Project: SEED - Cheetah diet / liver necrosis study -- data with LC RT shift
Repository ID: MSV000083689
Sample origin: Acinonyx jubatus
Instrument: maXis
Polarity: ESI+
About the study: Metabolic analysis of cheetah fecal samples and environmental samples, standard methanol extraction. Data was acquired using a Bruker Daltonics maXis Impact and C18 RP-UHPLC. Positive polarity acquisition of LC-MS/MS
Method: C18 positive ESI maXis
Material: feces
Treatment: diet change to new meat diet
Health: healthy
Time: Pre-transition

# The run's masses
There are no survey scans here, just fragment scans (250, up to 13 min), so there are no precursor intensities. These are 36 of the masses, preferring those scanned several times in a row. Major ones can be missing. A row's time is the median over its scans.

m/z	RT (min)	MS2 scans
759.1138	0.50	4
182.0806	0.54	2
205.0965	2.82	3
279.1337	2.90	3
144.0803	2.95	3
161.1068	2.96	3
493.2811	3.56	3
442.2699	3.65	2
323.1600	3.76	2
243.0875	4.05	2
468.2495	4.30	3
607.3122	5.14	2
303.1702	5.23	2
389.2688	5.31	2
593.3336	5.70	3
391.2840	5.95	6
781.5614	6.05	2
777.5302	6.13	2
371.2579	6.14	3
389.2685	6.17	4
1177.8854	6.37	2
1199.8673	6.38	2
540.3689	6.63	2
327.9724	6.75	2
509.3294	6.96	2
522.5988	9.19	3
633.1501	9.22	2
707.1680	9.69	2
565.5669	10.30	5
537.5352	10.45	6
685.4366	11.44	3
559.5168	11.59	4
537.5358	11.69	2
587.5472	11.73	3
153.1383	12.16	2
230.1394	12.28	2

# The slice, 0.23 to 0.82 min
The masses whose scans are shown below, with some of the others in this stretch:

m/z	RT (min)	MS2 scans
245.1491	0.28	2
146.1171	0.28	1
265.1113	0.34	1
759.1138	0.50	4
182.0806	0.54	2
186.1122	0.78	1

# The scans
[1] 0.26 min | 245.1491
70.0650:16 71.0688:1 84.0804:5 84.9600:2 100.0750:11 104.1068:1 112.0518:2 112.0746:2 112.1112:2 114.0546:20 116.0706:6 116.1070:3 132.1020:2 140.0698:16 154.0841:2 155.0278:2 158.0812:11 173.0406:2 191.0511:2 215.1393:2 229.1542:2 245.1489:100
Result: Likely formula C11H21N2O4 ([M]+, ion C11H21N2O4+). Confidence 0.90. Likely class: Carboxylic acids and derivatives.
Peak formulas, by exact mass: 70.0650 C4H8N+; 84.0804 C5H10N+; 100.0750 C5H10NO+; 104.1068 C5H14NO+; 112.0746 C6H10NO+; 112.1112 C7H14N+; 114.0546 C5H8NO2+; 116.0706 C5H10NO2+; 116.1070 C6H14NO+; 132.1020 C6H14NO2+; 140.0698 C7H10NO2+; 158.0812 C7H12NO3+ (C4H9NO lost); 215.1393 C10H19N2O3+ (CH2O lost); 245.1489 C11H21N2O4+ (precursor)
Ranked candidates for C11H21N2O4 [M]+: C[N+](C)(C)C(CO)C(=O)N1CCCC1C(=O)O (in silico) (0.18); none of these (0.82)

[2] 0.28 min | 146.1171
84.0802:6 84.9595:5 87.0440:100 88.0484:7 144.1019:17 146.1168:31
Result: Tentatively Acetylcholine, CC(=O)OCC[N+](C)(C)C (C7H16NO2, [M]+). Confidence 0.57.
Peak formulas, by exact mass: 84.0802 C5H10N+ (C2H6O2 lost); 87.0440 C4H7O2+ (C3H9N lost); 146.1168 C7H16NO2+ (precursor)
Ranked candidates for C7H16NO2 [M]+: Acetylcholine, CC(=O)OCC[N+](C)(C)C (0.57); Deoxycarnitine, C[N+](C)(C)CCCC(=O)O (0.09); none of these (0.34)

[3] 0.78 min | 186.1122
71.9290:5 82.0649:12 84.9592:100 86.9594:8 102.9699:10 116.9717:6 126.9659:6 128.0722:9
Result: Likely formula C9H15NO3 ([M+H]+, ion C9H16NO3+). Some main peaks are unassigned, so the spectrum may be mixed.

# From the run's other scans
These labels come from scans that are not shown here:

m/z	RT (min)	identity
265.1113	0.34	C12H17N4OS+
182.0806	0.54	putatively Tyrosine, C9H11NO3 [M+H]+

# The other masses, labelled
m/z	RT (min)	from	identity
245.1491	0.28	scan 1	probably C11H21N2O4 [M]+
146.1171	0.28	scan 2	tentatively Acetylcholine, C7H16NO2 [M]+
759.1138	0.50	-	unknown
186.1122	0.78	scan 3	probably C9H15NO3 [M+H]+ (the spectrum may be mixed)